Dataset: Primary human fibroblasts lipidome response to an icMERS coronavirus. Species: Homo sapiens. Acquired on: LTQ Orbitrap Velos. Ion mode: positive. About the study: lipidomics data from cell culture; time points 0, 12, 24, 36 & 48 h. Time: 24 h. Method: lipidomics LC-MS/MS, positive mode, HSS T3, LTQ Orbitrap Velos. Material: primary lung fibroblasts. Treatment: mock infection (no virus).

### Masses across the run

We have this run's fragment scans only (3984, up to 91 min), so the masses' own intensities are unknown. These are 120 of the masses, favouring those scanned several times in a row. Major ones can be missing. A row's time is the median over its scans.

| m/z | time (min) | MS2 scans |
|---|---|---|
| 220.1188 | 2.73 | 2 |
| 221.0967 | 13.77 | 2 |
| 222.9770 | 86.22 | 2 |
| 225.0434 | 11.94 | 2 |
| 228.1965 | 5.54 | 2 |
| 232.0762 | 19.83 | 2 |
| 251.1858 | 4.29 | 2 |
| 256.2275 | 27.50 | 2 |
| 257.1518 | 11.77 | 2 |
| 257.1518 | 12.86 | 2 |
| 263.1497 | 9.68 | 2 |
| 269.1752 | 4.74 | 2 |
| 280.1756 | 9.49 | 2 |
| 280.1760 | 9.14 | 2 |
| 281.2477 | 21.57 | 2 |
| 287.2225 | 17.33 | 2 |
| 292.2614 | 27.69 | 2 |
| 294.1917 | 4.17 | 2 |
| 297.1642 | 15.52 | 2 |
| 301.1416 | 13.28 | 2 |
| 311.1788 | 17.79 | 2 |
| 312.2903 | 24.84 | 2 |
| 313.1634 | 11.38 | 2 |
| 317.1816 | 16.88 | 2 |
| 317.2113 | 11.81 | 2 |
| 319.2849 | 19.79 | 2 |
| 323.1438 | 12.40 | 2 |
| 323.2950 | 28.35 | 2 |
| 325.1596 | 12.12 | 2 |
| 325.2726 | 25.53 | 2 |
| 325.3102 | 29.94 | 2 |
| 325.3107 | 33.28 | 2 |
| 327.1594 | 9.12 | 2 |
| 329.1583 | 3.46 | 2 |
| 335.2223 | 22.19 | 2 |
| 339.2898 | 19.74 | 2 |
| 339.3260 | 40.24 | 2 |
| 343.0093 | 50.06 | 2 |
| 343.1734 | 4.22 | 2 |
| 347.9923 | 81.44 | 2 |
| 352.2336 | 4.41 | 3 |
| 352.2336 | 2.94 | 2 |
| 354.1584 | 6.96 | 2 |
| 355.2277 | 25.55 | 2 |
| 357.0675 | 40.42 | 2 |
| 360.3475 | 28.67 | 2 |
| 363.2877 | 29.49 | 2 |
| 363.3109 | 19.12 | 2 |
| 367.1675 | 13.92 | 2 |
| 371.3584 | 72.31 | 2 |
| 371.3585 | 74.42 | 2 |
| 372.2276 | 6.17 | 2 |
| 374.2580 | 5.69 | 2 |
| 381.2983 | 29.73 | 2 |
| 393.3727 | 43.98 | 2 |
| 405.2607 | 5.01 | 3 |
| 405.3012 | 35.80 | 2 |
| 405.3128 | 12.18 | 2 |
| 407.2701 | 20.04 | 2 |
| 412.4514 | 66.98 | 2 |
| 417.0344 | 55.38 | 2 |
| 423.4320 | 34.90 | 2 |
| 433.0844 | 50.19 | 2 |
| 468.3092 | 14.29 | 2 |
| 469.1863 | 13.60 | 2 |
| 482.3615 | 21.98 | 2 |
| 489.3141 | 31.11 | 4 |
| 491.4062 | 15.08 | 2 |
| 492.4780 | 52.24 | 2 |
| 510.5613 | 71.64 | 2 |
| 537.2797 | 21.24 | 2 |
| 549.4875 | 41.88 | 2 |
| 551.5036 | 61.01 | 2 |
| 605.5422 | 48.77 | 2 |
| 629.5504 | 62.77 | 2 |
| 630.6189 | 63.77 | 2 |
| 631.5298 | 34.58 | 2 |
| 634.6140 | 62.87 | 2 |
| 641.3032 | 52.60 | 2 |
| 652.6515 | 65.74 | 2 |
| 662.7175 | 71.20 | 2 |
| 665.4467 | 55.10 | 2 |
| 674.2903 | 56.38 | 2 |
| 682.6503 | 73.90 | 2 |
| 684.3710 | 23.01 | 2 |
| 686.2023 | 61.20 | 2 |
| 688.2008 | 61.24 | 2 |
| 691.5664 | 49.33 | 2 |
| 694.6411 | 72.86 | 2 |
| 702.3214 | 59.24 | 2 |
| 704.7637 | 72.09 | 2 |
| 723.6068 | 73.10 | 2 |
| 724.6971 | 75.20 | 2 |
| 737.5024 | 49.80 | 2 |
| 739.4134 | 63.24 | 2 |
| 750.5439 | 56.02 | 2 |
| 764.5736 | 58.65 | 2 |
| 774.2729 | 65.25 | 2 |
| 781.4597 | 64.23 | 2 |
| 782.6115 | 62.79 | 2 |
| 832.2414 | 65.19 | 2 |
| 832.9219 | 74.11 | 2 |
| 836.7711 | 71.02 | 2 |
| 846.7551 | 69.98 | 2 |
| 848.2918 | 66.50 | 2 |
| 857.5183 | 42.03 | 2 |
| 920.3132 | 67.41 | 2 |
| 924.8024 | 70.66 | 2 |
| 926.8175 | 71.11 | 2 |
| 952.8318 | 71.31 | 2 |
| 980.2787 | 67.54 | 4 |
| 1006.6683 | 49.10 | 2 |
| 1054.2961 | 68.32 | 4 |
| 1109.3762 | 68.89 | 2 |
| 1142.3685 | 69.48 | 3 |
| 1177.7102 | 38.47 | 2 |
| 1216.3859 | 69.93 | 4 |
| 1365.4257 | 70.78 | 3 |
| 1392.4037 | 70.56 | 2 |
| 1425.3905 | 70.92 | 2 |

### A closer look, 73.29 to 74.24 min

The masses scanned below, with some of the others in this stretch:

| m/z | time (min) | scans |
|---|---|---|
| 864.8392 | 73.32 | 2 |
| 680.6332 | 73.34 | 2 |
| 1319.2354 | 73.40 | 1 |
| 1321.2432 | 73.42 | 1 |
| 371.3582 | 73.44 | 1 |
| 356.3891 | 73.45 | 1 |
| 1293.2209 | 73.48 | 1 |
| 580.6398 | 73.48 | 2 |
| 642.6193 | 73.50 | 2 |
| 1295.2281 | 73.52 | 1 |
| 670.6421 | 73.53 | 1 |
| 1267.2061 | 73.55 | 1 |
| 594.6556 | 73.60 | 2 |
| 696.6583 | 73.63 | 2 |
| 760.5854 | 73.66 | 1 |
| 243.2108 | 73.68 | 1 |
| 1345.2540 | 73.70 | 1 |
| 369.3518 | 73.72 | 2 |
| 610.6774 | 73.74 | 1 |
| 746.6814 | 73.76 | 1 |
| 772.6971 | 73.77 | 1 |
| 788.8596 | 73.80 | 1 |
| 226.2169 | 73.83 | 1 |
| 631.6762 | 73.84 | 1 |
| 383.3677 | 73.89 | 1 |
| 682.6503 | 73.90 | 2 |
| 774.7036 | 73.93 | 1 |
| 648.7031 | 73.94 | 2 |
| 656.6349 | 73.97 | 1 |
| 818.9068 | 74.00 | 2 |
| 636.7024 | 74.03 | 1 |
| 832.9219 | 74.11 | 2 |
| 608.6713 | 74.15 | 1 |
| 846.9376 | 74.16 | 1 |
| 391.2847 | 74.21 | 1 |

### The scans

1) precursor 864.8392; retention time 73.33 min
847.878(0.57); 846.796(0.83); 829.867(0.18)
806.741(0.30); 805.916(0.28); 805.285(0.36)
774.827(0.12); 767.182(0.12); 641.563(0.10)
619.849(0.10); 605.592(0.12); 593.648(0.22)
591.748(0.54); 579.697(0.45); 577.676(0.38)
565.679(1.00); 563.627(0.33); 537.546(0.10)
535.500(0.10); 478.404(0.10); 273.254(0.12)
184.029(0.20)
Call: Ion formula C55H110NO5+; adduct and structure open. This scan alone may not settle the call.

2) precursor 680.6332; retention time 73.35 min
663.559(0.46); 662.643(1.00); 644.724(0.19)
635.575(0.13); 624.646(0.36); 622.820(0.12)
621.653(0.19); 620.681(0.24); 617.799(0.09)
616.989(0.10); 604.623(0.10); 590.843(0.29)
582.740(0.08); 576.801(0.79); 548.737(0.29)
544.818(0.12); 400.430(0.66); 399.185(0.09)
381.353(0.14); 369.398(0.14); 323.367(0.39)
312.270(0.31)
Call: Reads as inorganic or metal-containing ion. Confidence 0.65.

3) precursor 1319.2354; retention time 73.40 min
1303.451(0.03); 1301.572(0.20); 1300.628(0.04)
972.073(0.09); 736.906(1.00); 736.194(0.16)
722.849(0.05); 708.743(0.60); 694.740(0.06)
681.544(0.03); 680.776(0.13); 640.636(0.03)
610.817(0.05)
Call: Ion formula C90H160NO4+; adduct and structure open. Another ion of the same compound would help confirm this. Much of the strong signal is not assigned to this ion.

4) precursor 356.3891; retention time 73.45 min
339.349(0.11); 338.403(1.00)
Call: Ion formula C23H50NO+; adduct and structure open. This scan alone may not settle the call. Much of the strong signal is not assigned to this ion.

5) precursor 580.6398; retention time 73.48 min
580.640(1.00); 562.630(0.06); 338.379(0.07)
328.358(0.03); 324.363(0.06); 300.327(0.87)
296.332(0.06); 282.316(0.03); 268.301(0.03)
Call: C39H82NO+; most likely C39H81NO as [M+H]+. No structure assigned. Confidence 0.74.
Peaks:
m/z 296.332 C20H42N+
m/z 300.327 C19H42NO+
m/z 324.363 C22H46N+
m/z 338.379 C23H48N+
m/z 562.630 C39H80N+ (loss of H2O)
m/z 580.640 C39H82NO+ precursor

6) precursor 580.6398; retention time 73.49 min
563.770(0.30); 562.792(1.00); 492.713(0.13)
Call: Ion formula C39H82NO+; adduct and structure open. This scan alone may not settle the call.

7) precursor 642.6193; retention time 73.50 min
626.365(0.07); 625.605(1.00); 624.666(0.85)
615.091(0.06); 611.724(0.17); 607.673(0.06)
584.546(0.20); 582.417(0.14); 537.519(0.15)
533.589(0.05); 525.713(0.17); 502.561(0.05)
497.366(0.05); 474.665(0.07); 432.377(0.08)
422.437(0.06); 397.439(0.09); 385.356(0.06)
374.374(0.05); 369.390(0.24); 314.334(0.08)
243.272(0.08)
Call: Ion formula probably C43H80NO2+.

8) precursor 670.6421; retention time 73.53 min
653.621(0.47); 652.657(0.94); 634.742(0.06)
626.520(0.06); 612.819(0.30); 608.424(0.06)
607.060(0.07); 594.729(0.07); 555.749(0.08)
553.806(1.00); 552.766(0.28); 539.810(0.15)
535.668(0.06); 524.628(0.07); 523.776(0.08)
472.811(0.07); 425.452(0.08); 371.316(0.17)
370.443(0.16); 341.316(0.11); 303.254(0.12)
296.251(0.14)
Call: Reads as inorganic or metal-containing ion. Confidence 0.65.

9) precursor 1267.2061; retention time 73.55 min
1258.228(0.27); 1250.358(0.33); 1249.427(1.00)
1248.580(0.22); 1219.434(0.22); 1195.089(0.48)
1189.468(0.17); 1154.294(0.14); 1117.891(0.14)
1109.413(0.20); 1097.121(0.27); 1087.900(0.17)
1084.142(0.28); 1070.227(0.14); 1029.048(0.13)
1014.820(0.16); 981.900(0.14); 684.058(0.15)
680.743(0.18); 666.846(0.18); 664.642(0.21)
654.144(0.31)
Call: Ion formula probably C86H156NO4+. Another ion of the same compound would help confirm this. Much of the strong signal is not assigned to this ion.

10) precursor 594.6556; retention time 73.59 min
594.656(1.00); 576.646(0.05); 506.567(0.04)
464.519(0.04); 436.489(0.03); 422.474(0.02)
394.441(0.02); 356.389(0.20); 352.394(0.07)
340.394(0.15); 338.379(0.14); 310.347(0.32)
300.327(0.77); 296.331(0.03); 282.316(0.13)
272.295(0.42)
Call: Ion formula C40H84NO+; adduct and structure open. Confidence 0.97.
Peaks:
m/z 272.295 C17H38NO+
m/z 282.316 C19H40N+
m/z 300.327 C19H42NO+
m/z 310.347 C21H44N+
m/z 338.379 C23H48N+
m/z 340.394 C23H50N+
m/z 352.394 C24H50N+
m/z 356.389 C23H50NO+
m/z 436.489 C30H62N+ (loss of C10H22O)
m/z 464.519 C32H66N+ (loss of C8H18O)
m/z 506.567 C35H72N+ (loss of C5H12O)
m/z 576.646 C40H82N+ (loss of H2O)
m/z 594.656 C40H84NO+ precursor

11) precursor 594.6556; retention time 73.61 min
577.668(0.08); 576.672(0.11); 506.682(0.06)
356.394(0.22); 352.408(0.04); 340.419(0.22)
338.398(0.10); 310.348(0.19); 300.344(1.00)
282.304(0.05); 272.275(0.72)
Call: Ion formula C40H84NO+; adduct and structure open. This scan alone may not settle the call. Much of the strong signal is not assigned to this ion.

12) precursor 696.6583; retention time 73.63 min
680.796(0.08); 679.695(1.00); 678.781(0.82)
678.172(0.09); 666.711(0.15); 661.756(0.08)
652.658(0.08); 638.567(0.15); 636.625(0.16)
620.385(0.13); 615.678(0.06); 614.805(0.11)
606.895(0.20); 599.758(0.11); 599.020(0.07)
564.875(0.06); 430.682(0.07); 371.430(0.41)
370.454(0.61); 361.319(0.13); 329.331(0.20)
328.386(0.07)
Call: Reads as inorganic or metal-containing ion. Confidence 0.65.

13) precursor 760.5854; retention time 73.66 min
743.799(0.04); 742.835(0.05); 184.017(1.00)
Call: Ion formula probably C42H83NO8P+. This scan alone may not settle the call.

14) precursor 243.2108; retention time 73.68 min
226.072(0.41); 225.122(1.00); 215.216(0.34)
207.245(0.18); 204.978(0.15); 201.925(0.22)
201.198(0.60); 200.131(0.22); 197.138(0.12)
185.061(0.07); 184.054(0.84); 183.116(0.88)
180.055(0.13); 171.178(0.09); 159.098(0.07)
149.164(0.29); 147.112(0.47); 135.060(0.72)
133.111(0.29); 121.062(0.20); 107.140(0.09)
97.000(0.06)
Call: Ion formula C18H27+; adduct and structure open. This scan alone may not settle the call. Much of the strong signal is not assigned to this ion.

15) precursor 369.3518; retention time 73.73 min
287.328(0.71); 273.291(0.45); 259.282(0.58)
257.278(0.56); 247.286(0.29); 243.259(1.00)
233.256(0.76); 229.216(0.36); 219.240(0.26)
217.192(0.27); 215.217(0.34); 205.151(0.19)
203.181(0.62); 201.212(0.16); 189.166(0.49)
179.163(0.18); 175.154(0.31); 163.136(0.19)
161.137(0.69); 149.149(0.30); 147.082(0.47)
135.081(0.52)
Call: Ion formula probably C27H45+. This scan alone may not settle the call. Much of the strong signal is not assigned to this ion.

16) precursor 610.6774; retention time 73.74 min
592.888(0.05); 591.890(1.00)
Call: Reads as inorganic or metal-containing ion. Confidence 0.80.

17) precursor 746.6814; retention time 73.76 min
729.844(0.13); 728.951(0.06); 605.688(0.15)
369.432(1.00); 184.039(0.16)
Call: Ion formula probably C51H88NO2+. This scan alone may not settle the call. Much of the strong signal is not assigned to this ion.

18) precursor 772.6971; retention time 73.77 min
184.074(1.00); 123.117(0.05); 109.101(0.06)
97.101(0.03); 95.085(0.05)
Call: By mass alone: 123.117 C9H15+, 109.101 C8H13+.

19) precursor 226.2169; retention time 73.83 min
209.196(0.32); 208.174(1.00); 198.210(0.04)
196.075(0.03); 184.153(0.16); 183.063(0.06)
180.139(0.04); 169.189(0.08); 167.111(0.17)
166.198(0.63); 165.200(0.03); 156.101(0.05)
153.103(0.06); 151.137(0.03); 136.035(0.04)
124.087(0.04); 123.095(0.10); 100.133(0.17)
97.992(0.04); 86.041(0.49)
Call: Ion formula probably C14H28NO+. This scan alone may not settle the call. Much of the strong signal is not assigned to this ion.

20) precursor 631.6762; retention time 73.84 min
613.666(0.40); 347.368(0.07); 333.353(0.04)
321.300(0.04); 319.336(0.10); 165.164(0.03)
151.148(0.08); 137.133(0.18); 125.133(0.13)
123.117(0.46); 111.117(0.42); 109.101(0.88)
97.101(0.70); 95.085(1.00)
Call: C44H87O+; most likely C44H86O as [M+H]+. No structure assigned. Confidence 0.80.
Peaks:
m/z 95.085 C7H11+
m/z 97.101 C7H13+
m/z 109.101 C8H13+
m/z 111.117 C8H15+
m/z 123.117 C9H15+
m/z 125.133 C9H17+
m/z 137.133 C10H17+
m/z 151.148 C11H19+
m/z 319.336 C23H43+
m/z 347.368 C25H47+
m/z 613.666 C44H85+ (loss of H2O)
Structure candidates for C44H86O [M+H]+, most likely first:
CCCCCCCCC=CCCCCCCCCCCCCC(O)CCCCCCCCCCCC=CCCCCCCCC (in silico), p=0.08
CCCCCCCCC=CCCCCCCCCCCCCCC(=O)CCCCCCCCCCCCCCCCCCCC (in silico), p=0.03
other, p=0.89

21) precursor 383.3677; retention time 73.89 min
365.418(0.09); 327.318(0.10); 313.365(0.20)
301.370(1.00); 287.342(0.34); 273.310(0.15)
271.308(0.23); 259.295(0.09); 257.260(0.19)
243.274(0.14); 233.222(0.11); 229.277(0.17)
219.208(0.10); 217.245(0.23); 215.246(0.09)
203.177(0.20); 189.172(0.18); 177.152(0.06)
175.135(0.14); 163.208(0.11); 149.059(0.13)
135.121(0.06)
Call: Ion formula C28H47+; adduct and structure open. This scan alone may not settle the call. Much of the strong signal is not assigned to this ion.

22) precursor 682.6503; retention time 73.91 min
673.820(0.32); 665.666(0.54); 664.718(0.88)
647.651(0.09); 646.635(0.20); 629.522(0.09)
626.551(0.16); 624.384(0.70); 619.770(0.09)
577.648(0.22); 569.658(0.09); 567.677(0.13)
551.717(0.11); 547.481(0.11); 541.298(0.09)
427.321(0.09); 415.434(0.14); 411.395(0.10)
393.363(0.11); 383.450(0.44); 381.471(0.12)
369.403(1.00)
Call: Ion formula probably C46H84NO2+. This scan alone may not settle the call.

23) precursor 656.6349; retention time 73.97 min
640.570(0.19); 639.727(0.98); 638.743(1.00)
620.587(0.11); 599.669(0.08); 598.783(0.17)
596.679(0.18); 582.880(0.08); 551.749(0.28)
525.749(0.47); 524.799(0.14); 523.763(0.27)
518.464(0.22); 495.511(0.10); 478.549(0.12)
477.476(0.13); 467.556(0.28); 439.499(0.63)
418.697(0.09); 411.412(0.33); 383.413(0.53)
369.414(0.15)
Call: Reads as inorganic or metal-containing ion. Confidence 0.65.

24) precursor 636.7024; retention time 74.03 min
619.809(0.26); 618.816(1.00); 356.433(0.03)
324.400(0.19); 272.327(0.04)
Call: Reads as inorganic or metal-containing ion. Confidence 0.80.

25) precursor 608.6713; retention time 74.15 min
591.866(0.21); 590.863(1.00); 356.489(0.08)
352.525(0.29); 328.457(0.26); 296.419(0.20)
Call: Reads as inorganic or metal-containing ion. This scan alone may not settle the call. Confidence 0.78.

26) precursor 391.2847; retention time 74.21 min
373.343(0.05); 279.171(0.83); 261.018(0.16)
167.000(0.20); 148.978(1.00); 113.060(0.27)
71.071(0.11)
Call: Ion formula probably C24H39O4+. This scan alone may not settle the call. Much of the strong signal is not assigned to this ion.

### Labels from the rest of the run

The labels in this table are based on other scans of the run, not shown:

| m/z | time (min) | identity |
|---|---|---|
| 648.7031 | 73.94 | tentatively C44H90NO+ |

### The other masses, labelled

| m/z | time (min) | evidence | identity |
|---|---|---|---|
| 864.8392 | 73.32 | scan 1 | probably C55H110NO5+ |
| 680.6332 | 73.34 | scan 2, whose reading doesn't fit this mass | unassigned |
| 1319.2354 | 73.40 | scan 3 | probably C90H160NO4+ (the spectrum may be mixed) |
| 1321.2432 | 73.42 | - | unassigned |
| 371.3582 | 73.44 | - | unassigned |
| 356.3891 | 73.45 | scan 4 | probably C23H50NO+ (the spectrum may be mixed) |
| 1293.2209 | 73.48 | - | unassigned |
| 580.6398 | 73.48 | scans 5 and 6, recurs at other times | probably C39H81NO [M+H]+ (perhaps background, or a peak's tail) |
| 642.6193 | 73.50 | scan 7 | tentatively C43H80NO2+ |
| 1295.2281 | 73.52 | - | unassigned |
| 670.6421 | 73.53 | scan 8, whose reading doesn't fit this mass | unassigned |
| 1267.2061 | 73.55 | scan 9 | tentatively C86H156NO4+ (the spectrum may be mixed) |
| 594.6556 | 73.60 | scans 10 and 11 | C40H84NO+ |
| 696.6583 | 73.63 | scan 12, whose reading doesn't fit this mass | unassigned |
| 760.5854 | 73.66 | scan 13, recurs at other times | tentatively C42H83NO8P+ (perhaps background, or a peak's tail) |
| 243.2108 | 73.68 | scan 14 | probably C18H27+ (the spectrum may be mixed) |
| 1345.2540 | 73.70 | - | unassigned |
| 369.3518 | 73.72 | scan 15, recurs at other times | tentatively C27H45+ (the spectrum may be mixed) (perhaps background, or a peak's tail) |
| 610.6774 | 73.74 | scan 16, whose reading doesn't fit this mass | unassigned |
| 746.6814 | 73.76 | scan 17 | tentatively C51H88NO2+ (the spectrum may be mixed) |
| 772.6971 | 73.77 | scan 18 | unassigned |
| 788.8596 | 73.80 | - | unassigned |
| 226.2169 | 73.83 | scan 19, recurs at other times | tentatively C14H28NO+ (the spectrum may be mixed) (perhaps background, or a peak's tail) |
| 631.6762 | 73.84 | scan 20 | probably C44H86O [M+H]+ |
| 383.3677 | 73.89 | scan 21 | probably C28H47+ (the spectrum may be mixed) |
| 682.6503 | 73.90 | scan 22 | tentatively C46H84NO2+ |
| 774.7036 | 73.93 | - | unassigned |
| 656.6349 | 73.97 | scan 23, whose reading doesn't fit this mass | unassigned |
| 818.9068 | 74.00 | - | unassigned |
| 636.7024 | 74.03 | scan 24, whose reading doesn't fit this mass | unassigned |
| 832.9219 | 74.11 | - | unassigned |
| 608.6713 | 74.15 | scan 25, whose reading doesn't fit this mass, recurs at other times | unassigned (perhaps background, or a peak's tail) |
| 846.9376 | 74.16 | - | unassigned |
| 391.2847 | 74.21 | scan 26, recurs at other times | tentatively C24H39O4+ (the spectrum may be mixed) (perhaps background, or a peak's tail) |